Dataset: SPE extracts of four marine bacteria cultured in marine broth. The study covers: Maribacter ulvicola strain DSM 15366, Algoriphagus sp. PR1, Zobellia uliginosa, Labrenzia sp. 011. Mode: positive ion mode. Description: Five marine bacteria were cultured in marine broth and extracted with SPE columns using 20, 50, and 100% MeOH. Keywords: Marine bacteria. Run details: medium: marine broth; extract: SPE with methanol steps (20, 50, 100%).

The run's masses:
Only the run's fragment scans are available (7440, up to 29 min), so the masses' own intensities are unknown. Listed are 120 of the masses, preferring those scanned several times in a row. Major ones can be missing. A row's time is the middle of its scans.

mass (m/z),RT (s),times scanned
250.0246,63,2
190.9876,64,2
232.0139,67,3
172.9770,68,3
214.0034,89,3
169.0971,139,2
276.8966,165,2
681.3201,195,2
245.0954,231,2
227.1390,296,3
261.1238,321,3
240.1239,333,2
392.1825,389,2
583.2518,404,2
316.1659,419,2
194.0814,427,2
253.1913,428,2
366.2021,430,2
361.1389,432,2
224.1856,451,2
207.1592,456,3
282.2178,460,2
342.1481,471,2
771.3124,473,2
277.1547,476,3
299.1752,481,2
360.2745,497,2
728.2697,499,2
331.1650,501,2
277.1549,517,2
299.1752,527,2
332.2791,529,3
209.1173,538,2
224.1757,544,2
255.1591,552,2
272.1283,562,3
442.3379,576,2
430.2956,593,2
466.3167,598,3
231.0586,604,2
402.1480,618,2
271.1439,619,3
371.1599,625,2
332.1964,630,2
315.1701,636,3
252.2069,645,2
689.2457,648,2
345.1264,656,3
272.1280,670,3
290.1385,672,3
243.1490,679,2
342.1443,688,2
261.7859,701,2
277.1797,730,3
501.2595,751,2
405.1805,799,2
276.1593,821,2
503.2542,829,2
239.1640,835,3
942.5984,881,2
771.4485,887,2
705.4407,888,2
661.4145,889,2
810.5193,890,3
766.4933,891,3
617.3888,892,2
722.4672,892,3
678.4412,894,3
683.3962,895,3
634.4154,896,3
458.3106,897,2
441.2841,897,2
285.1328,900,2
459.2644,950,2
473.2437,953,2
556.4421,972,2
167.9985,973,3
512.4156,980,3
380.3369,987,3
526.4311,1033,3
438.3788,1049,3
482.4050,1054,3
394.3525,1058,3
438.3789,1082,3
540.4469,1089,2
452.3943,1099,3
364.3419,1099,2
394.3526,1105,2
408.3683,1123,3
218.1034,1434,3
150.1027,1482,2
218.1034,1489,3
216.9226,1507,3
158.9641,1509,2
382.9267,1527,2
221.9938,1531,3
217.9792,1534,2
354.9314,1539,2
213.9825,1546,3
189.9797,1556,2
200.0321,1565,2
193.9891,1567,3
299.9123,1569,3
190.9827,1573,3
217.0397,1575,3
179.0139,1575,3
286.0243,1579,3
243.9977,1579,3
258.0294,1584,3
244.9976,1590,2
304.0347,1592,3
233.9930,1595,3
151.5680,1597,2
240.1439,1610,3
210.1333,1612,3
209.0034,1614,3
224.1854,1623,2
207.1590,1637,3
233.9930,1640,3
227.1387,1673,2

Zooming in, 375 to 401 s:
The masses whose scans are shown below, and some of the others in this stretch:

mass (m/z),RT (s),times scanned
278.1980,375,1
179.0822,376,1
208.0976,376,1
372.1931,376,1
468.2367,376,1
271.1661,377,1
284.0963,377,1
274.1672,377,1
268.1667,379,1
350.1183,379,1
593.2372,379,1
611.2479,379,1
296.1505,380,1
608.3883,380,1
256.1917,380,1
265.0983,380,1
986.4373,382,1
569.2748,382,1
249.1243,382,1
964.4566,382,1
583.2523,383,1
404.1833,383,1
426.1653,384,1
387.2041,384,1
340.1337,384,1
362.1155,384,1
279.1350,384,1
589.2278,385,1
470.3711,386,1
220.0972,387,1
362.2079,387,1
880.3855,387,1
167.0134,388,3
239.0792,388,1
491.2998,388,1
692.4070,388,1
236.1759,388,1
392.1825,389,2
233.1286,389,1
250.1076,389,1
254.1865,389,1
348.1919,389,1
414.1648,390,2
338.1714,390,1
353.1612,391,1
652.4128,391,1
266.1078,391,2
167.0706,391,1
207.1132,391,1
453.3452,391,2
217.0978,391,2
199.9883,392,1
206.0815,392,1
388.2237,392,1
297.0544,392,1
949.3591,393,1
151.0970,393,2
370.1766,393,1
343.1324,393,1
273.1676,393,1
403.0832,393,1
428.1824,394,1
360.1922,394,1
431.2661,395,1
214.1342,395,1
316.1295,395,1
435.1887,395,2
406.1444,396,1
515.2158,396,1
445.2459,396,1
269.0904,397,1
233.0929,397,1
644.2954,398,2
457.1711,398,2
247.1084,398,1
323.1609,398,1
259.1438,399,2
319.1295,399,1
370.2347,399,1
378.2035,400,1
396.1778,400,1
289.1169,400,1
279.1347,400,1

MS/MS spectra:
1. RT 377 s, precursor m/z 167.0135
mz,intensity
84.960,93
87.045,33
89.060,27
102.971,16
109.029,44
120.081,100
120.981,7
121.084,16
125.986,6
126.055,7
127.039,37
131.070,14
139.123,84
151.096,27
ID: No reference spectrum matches. Formula: undetermined.

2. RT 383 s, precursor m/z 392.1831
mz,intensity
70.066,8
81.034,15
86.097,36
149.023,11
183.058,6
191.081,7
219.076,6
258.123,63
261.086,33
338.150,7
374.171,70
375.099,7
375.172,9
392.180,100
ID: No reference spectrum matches. Ranked ion formulas (unconfirmed): C19H26N3O6+ 0.25. By mass alone: 86.097 C5H12N+, 81.034 C5H5O+, 70.066 C4H8N+.

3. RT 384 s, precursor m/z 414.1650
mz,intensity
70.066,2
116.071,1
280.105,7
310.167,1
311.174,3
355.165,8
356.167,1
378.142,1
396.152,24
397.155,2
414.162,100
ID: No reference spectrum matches. Ranked ion formulas (unconfirmed): C17H30NNaO7P+ 0.42. By mass alone: 70.066 C4H8N+.

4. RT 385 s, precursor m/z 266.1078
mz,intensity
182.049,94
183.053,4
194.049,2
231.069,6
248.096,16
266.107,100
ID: [M+H]+ of C11H15N5OS, probably CSc1nc(NCC=C(C)CO)c2[nH]cnc2n1. (p = 0.80). Class: Imidazopyrimidines.
Fragment ions: 182.049 = C6H8N5S+ (piece *Nc1nc(SC)nc2nc[nH]c12); 231.069 = C11H11N4S+ (H2O + NH3 lost); 248.096 = C11H14N5S+ (H2O lost); 266.107 = precursor
Ranked candidates for C11H15N5OS [M+H]+: CSc1nc(NCC=C(C)CO)c2[nH]cnc2n1 0.80; other 0.20

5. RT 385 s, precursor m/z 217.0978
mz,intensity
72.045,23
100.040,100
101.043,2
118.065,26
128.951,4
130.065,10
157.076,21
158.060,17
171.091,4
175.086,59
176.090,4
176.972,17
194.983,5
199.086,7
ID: Tentatively N-Acetyl-beta-oxotryptamine, CC(=O)NCC(=O)c1c[nH]c2ccccc12 (C12H12N2O2, [M+H]+). (p = 0.56). Class: Indoles and derivatives.
Fragment ions: 72.045 = C3H6NO+ (C9H7NO lost); 100.040 = C4H6NO2+ (C8H7N lost); 118.065 = C8H8N+ (C4H5NO2 lost); 130.065 = C9H8N+ (C3H5NO2 lost); 157.076 = C10H9N2+ (C2H4O2 lost); 158.060 = C10H8NO+ (C2H5NO lost); 171.091 = C11H11N2+ (CH2O2 lost); 175.086 = C10H11N2O+ (C2H2O lost); 199.086 = C12H11N2O+ (H2O lost)
Ranked candidates for C12H12N2O2 [M+H]+: N-Acetyl-beta-oxotryptamine, CC(=O)NCC(=O)c1c[nH]c2ccccc12 0.56; other 0.44

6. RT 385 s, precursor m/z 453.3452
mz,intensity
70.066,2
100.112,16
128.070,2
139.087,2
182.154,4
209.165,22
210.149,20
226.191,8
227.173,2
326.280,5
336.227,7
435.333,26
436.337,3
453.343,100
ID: The ion is C24H45N4O4+. (p = 1.00). Class: Lactams.
Fragment ions: 70.066 = C4H8N+; 100.112 = C6H14N+; 128.070 = C6H10NO2+; 139.087 = C7H11N2O+; 182.154 = C11H20NO+; 209.165 = C12H21N2O+; 210.149 = C12H20NO2+; 226.191 = C12H24N3O+; 326.280 = C18H36N3O2+ (C6H9NO2 lost); 336.227 = C18H30N3O3+ (C6H15NO lost); 435.333 = C24H43N4O3+ (H2O lost); 453.343 = precursor

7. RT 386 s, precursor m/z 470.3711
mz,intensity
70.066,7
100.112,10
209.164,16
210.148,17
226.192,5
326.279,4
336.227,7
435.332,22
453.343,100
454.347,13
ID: Tentatively O=C1CCCCC(=O)NCCCCCCNC(=O)CCCCC(=O)NCCCCCCN1 (C24H44N4O4, [M+NH4]+). (p = 0.67). Class: Lactams.
Fragment ions: 70.066 = C4H8N+; 100.112 = C6H14N+; 209.164 = C12H21N2O+; 210.148 = C12H20NO2+; 226.192 = C12H24N3O+; 435.332 = C24H43N4O3+ (H2O + NH3 lost); 453.343 = C24H45N4O4+ (NH3 lost)
Ranked candidates for C24H44N4O4 [M+NH4]+: O=C1CCCCC(=O)NCCCCCCNC(=O)CCCCC(=O)NCCCCCCN1 0.67; other 0.33

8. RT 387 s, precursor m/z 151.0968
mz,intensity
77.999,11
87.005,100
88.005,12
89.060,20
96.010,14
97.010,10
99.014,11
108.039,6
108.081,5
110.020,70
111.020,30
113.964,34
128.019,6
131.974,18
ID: Best ion formula, uncertain: C6H15O4+. Much of the strong signal is not assigned to this ion.

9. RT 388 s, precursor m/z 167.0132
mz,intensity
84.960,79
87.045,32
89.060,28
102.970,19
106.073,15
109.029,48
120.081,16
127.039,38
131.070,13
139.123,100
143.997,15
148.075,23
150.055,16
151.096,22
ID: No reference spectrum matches. Formula: undetermined.

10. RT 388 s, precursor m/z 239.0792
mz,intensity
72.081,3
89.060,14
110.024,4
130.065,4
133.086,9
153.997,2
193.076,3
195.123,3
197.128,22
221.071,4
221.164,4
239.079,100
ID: Comes out with scan 5, and together they fit one molecule, C12H12N2O2, as [M+H]+ there and [M+Na]+ here. The ion is then C12H12N2NaO2+.

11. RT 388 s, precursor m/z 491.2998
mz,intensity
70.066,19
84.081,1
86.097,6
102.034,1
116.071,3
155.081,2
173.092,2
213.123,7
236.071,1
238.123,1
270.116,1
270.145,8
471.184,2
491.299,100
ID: Elutes with scan 7, and the two masses fit one molecule, C24H44N4O4, as [M+NH4]+ there and [M+K]+ here. Tentatively O=C1CCCCC(=O)NCCCCCCNC(=O)CCCCC(=O)NCCCCCCN1 (C24H44N4O4, [M+K]+). (p = 0.56). Class: Lactams. Another ion of the same compound would help confirm this.
Fragment ions: 70.066 = C4H8N+; 84.081 = C5H10N+; 86.097 = C5H12N+; 102.034 = C7H4N+; 116.071 = C5H10NO2+; 155.081 = C7H11N2O2+; 173.092 = C7H13N2O3+; 213.123 = C10H17N2O3+; 238.123 = C16H16NO+; 491.299 = precursor

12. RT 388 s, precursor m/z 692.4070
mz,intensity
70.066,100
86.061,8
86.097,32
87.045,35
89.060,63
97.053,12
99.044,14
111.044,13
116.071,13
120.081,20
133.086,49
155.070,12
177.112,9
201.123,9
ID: The ion is C30H62NO16+. (p = 0.95).
Fragment ions: 87.045 = C4H7O2+; 89.060 = C4H9O2+; 99.044 = C5H7O2+; 111.044 = C6H7O2+; 133.086 = C6H13O3+; 155.070 = C8H11O3+; 177.112 = C8H17O4+

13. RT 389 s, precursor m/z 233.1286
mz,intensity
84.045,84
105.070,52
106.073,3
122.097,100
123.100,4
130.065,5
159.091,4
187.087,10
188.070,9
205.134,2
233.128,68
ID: [M+H]+ of C13H16N2O2, probably 5-oxo-N-(2-phenylethyl)pyrrolidine-2-carboxamide, O=C1CCC(C(=O)NCCc2ccccc2)N1. (p = 0.74). Class: Carboxylic acids and derivatives.
Fragment ions: 84.045 = C4H6NO+ (piece *C1CCC(=O)N1); 105.070 = C8H9+ (piece *CCc1ccccc1); 122.097 = C8H12N+ (piece *NCCc1ccccc1); 130.065 = C9H8N+ (C4H9NO2 lost); 159.091 = C10H11N2+ (C3H6O2 lost); 187.087 = C11H11N2O+ (C2H6O lost); 188.070 = C11H10NO2+ (C2H7N lost); 233.128 = precursor
Ranked candidates for C13H16N2O2 [M+H]+: 5-oxo-N-(2-phenylethyl)pyrrolidine-2-carboxamide, O=C1CCC(C(=O)NCCc2ccccc2)N1 0.74; other 0.26

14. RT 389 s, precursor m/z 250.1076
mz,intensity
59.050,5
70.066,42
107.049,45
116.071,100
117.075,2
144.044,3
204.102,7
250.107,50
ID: Ion C13H16NO4+, likely [M+H]+ of C13H15NO4; structure open. (p = 0.99). Class: Carboxylic acids and derivatives.
Fragment ions: 59.050 = C3H7O+ (C10H9NO3 lost); 70.066 = C4H8N+ (C9H8O4 lost); 107.049 = C7H7O+ (C6H9NO3 lost); 116.071 = C5H10NO2+ (C8H6O2 lost); 204.102 = C12H14NO2+ (CH2O2 lost); 250.107 = precursor
Ranked candidates for C13H15NO4 [M+H]+: 1-[2-(3-hydroxyphenyl)acetyl]pyrrolidine-2-carboxylic acid, O=C(O)C1CCCN1C(=O)Cc1cccc(O)c1 0.21; 1-[2-(4-hydroxyphenyl)acetyl]pyrrolidine-2-carboxylic acid, O=C(O)C1CCCN1C(=O)Cc1ccc(O)cc1 (in silico) 0.08; 1-[2-(2-hydroxyphenyl)acetyl]pyrrolidine-2-carboxylic acid, O=C(O)C1CCCN1C(=O)Cc1ccccc1O 0.08; other 0.63

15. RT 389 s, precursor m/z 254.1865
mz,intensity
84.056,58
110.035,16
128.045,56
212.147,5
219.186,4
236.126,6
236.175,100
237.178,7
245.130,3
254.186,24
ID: Ion C13H24N3O2+, likely [M+H]+ of C13H23N3O2; structure open. (p = 0.73).
Fragment ions: 84.056 = C3H6N3+ (C10H18O2 lost); 110.035 = C4H4N3O+ (C9H20O lost); 128.045 = C4H6N3O2+ (C9H18 lost); 236.175 = C13H22N3O+ (H2O lost); 254.186 = precursor

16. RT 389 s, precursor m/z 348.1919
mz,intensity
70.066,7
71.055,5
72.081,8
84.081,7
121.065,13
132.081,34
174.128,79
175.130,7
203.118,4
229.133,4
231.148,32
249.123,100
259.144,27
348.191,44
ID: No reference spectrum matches. Ranked ion formulas (unconfirmed): C18H26N3O4+ 0.49. By mass alone: 174.128 C12H16N+, 132.081 C9H10N+, 84.081 C5H10N+, 72.081 C4H10N+, 70.066 C4H8N+.

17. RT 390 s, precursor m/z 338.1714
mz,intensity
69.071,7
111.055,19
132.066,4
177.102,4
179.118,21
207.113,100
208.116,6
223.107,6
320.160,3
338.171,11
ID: Ion C16H24N3O5+, likely [M+H]+ of C16H23N3O5; structure open. (p = 0.72).
Fragment ions: 69.071 = C5H9+; 111.055 = C5H7N2O+; 179.118 = C10H15N2O+ (C6H9NO4 lost); 207.113 = C11H15N2O2+ (C5H9NO3 lost); 223.107 = C11H15N2O3+ (C5H9NO2 lost); 338.171 = precursor

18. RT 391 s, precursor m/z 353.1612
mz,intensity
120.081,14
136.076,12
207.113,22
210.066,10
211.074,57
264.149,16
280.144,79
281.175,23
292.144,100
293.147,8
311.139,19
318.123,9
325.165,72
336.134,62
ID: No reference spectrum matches. Ranked ion formulas (unconfirmed): C19H21N4O3+ 0.87; C15H27N2NaO4P+ 0.08. If right, neutral C19H20N4O3, [M+H]+. Under C19H21N4O3+: peaks explained: 336.134 C19H18N3O3+, 325.165 C18H21N4O2+, 318.123 C19H16N3O2+, 311.139 C18H19N2O3+, 292.144 C18H18N3O+, 281.175 C17H21N4+, 280.144 C17H18N3O+, 264.149 C17H18N3+, 210.066 C12H8N3O+, 207.113 C11H15N2O2+, 136.076 C8H10NO+, 120.081 C8H10N+. Losses from the precursor: NH3 to 336.134, CO to 325.165.

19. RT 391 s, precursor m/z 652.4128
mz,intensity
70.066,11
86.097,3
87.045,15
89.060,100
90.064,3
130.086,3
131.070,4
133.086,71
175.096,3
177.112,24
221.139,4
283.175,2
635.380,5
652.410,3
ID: Best ion formula, uncertain: C28H62NO15+. (p = 0.90). Class: Organooxygen compounds.
Fragment ions: 87.045 = C4H7O2+; 89.060 = C4H9O2+; 133.086 = C6H13O3+; 177.112 = C8H17O4+; 221.139 = C10H21O5+; 652.410 = precursor

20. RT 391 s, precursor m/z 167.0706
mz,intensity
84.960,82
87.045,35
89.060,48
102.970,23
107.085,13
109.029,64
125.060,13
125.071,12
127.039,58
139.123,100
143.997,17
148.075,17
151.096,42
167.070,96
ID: Ion C9H11O3+, likely [M+H]+ of C9H10O3; structure open.

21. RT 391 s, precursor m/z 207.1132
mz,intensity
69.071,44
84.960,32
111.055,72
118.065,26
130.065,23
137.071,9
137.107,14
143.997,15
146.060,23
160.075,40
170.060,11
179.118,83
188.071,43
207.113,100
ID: Ion C11H15N2O2+, likely [M+H]+ of C11H14N2O2; structure open. (p = 0.84).
Fragment ions: 69.071 = C5H9+ (C6H6N2O2 lost); 111.055 = C5H7N2O+ (C6H8O lost); 118.065 = C8H8N+ (C3H7NO2 lost); 130.065 = C9H8N+ (C2H7NO2 lost); 137.071 = C7H9N2O+ (C4H6O lost); 137.107 = C8H13N2+ (C3H2O2 lost); 146.060 = C9H8NO+ (C2H7NO lost); 160.075 = C10H10NO+ (CH5NO lost); 179.118 = C10H15N2O+ (CO lost); 207.113 = precursor

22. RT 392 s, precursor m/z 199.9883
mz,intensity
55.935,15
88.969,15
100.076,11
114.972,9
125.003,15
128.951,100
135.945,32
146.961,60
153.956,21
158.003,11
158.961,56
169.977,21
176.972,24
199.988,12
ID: Reads as inorganic or metal-containing ion. (p = 0.80)

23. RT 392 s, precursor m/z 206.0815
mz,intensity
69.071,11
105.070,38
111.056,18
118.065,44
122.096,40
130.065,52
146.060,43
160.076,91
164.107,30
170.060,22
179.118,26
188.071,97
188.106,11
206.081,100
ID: Level 3: C11H11NO3 | [M+H]+ | Indolelactic acid or isomer | O=C(O)C(O)Cc1c[nH]c2ccccc12. Class: Indoles and derivatives.
Fragment ions: 118.065 = C8H8N+ (C3H4O3 lost); 130.065 = C9H8N+ (C2H4O3 lost); 146.060 = C9H8NO+ (C2H4O2 lost); 160.076 = C10H10NO+ (CH2O2 lost); 170.060 = C11H8NO+ (2 H2O lost); 188.071 = C11H10NO2+ (H2O lost); 206.081 = precursor

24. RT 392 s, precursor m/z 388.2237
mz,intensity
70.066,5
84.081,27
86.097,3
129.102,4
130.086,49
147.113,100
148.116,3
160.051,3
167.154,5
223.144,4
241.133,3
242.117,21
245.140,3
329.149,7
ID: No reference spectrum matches. Ranked ion formulas (unconfirmed): C21H30N3O4+ 0.66. If right, neutral C21H29N3O4, [M+H]+. Under C21H30N3O4+: fragments: 329.149 C18H21N2O4+, 242.117 C15H16NO2+, 167.154 C10H19N2+, 147.113 C6H15N2O2+, 130.086 C6H12NO2+, 129.102 C6H13N2O+, 84.081 C5H10N+, 70.066 C4H8N+.

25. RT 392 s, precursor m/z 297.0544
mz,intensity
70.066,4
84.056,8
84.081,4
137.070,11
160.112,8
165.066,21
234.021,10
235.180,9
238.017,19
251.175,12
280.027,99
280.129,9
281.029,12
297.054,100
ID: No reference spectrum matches. Ranked ion formulas (unconfirmed): C12H13N2O5S+ 0.87. If right, neutral C12H12N2O5S, [M+H]+. Under C12H13N2O5S+: assigned ions: 280.027 C12H10NO5S+, 238.017 C10H8NO4S+, 234.021 C11H8NO3S+, 165.066 C8H9N2O2+, 137.070 C7H9N2O+, 70.066 C4H8N+. Losses from the precursor: NH3 to 280.027.

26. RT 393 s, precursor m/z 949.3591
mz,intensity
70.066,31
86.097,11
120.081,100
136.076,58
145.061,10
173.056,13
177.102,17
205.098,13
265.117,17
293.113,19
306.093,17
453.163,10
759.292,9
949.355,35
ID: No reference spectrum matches. Formula: undetermined. By mass alone: 173.056 C6H9N2O4+, 145.061 C5H9N2O3+, 136.076 C8H10NO+, 120.081 C8H10N+, 86.097 C5H12N+, 70.066 C4H8N+.

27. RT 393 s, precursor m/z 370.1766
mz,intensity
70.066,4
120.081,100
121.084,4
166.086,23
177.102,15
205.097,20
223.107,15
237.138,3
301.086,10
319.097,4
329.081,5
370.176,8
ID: [M+H]+ of C20H23N3O4; probably Phe-Gly-Phe, NC(Cc1ccccc1)C(=O)NCC(=O)NC(Cc1ccccc1)C(=O)O or a near isomer. (p = 0.76).
Fragment ions: 120.081 = C8H10N+; 166.086 = C9H12NO2+; 177.102 = C10H13N2O+ (C10H11NO3 lost); 205.097 = C11H13N2O2+ (C9H11NO2 lost); 223.107 = C11H15N2O3+ (C9H9NO lost); 370.176 = precursor

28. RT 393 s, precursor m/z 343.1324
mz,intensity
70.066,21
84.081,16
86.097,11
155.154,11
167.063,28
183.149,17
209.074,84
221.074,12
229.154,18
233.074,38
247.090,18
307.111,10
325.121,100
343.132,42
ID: Best ion formula, uncertain: C15H23N2O5S+. (p = 0.69).
Fragment ions: 70.066 = C4H8N+; 84.081 = C5H10N+; 86.097 = C5H12N+; 155.154 = C9H19N2+ (C6H4O5S lost); 167.063 = C8H11N2S+ (C7H12O5 lost); 183.149 = C10H19N2O+ (C5H4O4S lost); 209.074 = C10H13N2OS+ (C5H10O4 lost); 221.074 = C11H13N2OS+ (C4H10O4 lost); 229.154 = C11H21N2O3+ (C4H2O2S lost); 233.074 = C12H13N2OS+; 247.090 = C13H15N2OS+; 307.111 = C15H19N2O3S+ (2 H2O lost); 325.121 = C15H21N2O4S+ (H2O lost); 343.132 = precursor

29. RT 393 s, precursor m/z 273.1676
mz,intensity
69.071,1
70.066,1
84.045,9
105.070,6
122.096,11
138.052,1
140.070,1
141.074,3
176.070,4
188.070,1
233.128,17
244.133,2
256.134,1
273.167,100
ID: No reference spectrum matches. Formula: undetermined. By mass alone: 122.096 C8H12N+, 105.070 C8H9+, 84.045 C4H6NO+, 70.066 C4H8N+, 69.071 C5H9+.

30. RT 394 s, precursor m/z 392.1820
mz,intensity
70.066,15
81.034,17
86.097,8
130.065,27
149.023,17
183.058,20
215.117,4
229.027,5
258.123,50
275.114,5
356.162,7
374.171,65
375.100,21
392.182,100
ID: Best ion formula, uncertain: C19H26N3O6+. (p = 0.59).
Fragment ions: 70.066 = C4H8N+; 81.034 = C5H5O+; 86.097 = C5H12N+; 130.065 = C9H8N+; 149.023 = C8H5O3+; 215.117 = C13H15N2O+ (C6H11NO5 lost); 258.123 = C14H16N3O2+ (C5H10O4 lost); 356.162 = C19H22N3O4+ (2 H2O lost); 374.171 = C19H24N3O5+ (H2O lost); 392.182 = precursor

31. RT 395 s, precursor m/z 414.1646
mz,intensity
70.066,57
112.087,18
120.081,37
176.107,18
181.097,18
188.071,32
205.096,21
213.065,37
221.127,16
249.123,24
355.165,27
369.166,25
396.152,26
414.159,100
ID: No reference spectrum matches. Ranked ion formulas (unconfirmed): C21H24N3O6+ 0.27. By mass alone: 120.081 C8H10N+, 70.066 C4H8N+.

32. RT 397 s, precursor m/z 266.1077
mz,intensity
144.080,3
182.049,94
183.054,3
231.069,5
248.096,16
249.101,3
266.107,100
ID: [M+H]+ of C11H15N5OS, probably CSc1nc(NCC=C(C)CO)c2[nH]cnc2n1. (p = 0.80). Class: Imidazopyrimidines.
Fragment ions: 182.049 = C6H8N5S+ (piece *Nc1nc(SC)nc2nc[nH]c12); 231.069 = C11H11N4S+ (H2O + NH3 lost); 248.096 = C11H14N5S+ (H2O lost); 266.107 = precursor
Ranked candidates for C11H15N5OS [M+H]+: CSc1nc(NCC=C(C)CO)c2[nH]cnc2n1 0.80; other 0.20

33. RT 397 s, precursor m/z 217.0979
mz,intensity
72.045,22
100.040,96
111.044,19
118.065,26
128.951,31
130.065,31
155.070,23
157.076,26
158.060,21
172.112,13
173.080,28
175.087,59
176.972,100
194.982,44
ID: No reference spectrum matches. Formula: undetermined. Losses from the precursor: C2H2O to 175.087, C2H4O2 to 157.076. By mass alone: 157.076 C10H9N2+, 130.065 C9H8N+, 118.065 C8H8N+, 111.044 C6H7O2+, 72.045 C3H6NO+.

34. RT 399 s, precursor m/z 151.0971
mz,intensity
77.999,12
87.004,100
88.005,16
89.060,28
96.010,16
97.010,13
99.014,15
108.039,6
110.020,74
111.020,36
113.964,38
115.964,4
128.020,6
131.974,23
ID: Best ion formula, uncertain: C6H15O4+. Much of the strong signal is not assigned to this ion.

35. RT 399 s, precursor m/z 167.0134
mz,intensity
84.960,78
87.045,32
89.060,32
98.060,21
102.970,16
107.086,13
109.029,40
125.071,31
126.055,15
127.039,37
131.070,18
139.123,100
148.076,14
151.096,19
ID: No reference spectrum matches. Formula: undetermined.

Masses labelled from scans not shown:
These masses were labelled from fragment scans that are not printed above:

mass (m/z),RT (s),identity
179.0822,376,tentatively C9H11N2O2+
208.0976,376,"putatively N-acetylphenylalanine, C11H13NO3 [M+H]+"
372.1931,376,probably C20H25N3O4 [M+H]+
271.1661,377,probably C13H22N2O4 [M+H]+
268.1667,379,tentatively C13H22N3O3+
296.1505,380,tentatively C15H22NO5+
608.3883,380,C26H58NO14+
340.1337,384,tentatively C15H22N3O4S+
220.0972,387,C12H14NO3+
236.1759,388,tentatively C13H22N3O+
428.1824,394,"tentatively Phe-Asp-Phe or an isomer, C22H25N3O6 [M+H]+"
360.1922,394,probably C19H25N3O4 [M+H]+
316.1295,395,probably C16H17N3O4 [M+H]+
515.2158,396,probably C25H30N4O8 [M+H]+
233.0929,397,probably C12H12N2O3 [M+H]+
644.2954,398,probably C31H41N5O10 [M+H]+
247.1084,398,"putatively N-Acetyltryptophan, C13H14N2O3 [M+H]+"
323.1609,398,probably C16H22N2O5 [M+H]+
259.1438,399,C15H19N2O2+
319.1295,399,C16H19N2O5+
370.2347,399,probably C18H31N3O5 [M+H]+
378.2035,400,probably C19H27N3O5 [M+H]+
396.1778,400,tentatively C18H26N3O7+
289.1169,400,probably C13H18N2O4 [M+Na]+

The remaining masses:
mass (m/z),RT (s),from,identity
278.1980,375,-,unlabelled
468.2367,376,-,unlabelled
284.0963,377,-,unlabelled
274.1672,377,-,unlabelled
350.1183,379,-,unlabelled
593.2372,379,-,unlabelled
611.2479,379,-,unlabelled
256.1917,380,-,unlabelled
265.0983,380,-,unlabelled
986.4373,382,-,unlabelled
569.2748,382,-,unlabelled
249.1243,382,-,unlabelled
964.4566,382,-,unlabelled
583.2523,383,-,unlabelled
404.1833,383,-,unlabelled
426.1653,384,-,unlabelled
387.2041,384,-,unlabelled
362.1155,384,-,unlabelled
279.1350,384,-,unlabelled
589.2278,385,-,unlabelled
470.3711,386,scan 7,"tentatively O=C1CCCCC(=O)NCCCCCCNC(=O)CCCCC(=O)NCCCCCCN1, C24H44N4O4 [M+NH4]+, usually a lab contaminant"
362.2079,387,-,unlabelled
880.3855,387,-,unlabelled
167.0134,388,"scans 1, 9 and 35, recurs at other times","unlabelled (perhaps background, or a peak's tail)"
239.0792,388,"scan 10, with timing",probably [M+Na]+ of the molecule that gives 217.0978 (tentatively N-Acetyl-beta-oxotryptamine)
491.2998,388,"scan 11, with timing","probably [M+K]+ of the molecule that gives 470.3711 (tentatively O=C1CCCCC(=O)NCCCCCCNC(=O)CCCCC(=O)NCCCCCCN1), usually a lab contaminant"
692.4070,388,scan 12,C30H62NO16+
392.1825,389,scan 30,tentatively C19H26N3O6+
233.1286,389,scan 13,"likely 5-oxo-N-(2-phenylethyl)pyrrolidine-2-carboxamide, C13H16N2O2 [M+H]+"
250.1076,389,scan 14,probably C13H15NO4 [M+H]+
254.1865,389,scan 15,probably C13H23N3O2 [M+H]+
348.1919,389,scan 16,unlabelled
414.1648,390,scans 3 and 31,unlabelled
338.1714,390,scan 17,probably C16H23N3O5 [M+H]+
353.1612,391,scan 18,unlabelled
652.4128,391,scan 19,tentatively C28H62NO15+
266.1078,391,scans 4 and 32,"likely CSc1nc(NCC=C(C)CO)c2[nH]cnc2n1, C11H15N5OS [M+H]+"
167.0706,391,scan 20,probably C9H10O3 [M+H]+
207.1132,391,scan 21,probably C11H14N2O2 [M+H]+
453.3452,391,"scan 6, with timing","probably [M+H]+ of the molecule that gives 470.3711 (tentatively O=C1CCCCC(=O)NCCCCCCNC(=O)CCCCC(=O)NCCCCCCN1), usually a lab contaminant"
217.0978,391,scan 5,"tentatively N-Acetyl-beta-oxotryptamine, C12H12N2O2 [M+H]+"
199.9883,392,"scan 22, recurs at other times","probably an inorganic or metal-containing ion (perhaps background, or a peak's tail)"
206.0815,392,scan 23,"tentatively Indolelactic acid or an isomer, C11H11NO3 [M+H]+"
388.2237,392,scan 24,unlabelled
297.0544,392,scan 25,unlabelled
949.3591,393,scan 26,unlabelled
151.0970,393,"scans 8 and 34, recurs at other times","tentatively C6H15O4+ (the spectrum may be mixed) (perhaps background, or a peak's tail)"
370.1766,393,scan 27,"likely Phe-Gly-Phe or an isomer, C20H23N3O4 [M+H]+"
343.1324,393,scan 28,tentatively C15H23N2O5S+
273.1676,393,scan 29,unlabelled
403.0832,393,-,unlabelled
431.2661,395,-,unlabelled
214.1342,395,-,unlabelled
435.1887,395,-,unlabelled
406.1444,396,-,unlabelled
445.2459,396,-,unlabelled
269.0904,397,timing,probably [M+Na]+ of the molecule that gives 247.1084 (putatively N-Acetyltryptophan)
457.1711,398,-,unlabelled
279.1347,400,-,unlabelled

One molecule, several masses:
- At 386 s, 3 masses probably come from one molecule, tentatively O=C1CCCCC(=O)NCCCCCCNC(=O)CCCCC(=O)NCCCCCCN1 (C24H44N4O4), usually a lab contaminant: 470.3711 [M+NH4]+, 453.3452 [M+H]+ and 491.2998 [M+K]+.
- At 391 s, 2 masses probably come from one molecule, tentatively N-Acetyl-beta-oxotryptamine (C12H12N2O2): 217.0978 [M+H]+ and 239.0792 [M+Na]+.
- At 398 s, 2 masses probably come from one molecule, putatively N-Acetyltryptophan (C13H14N2O3): 247.1084 [M+H]+ and 269.0904 [M+Na]+.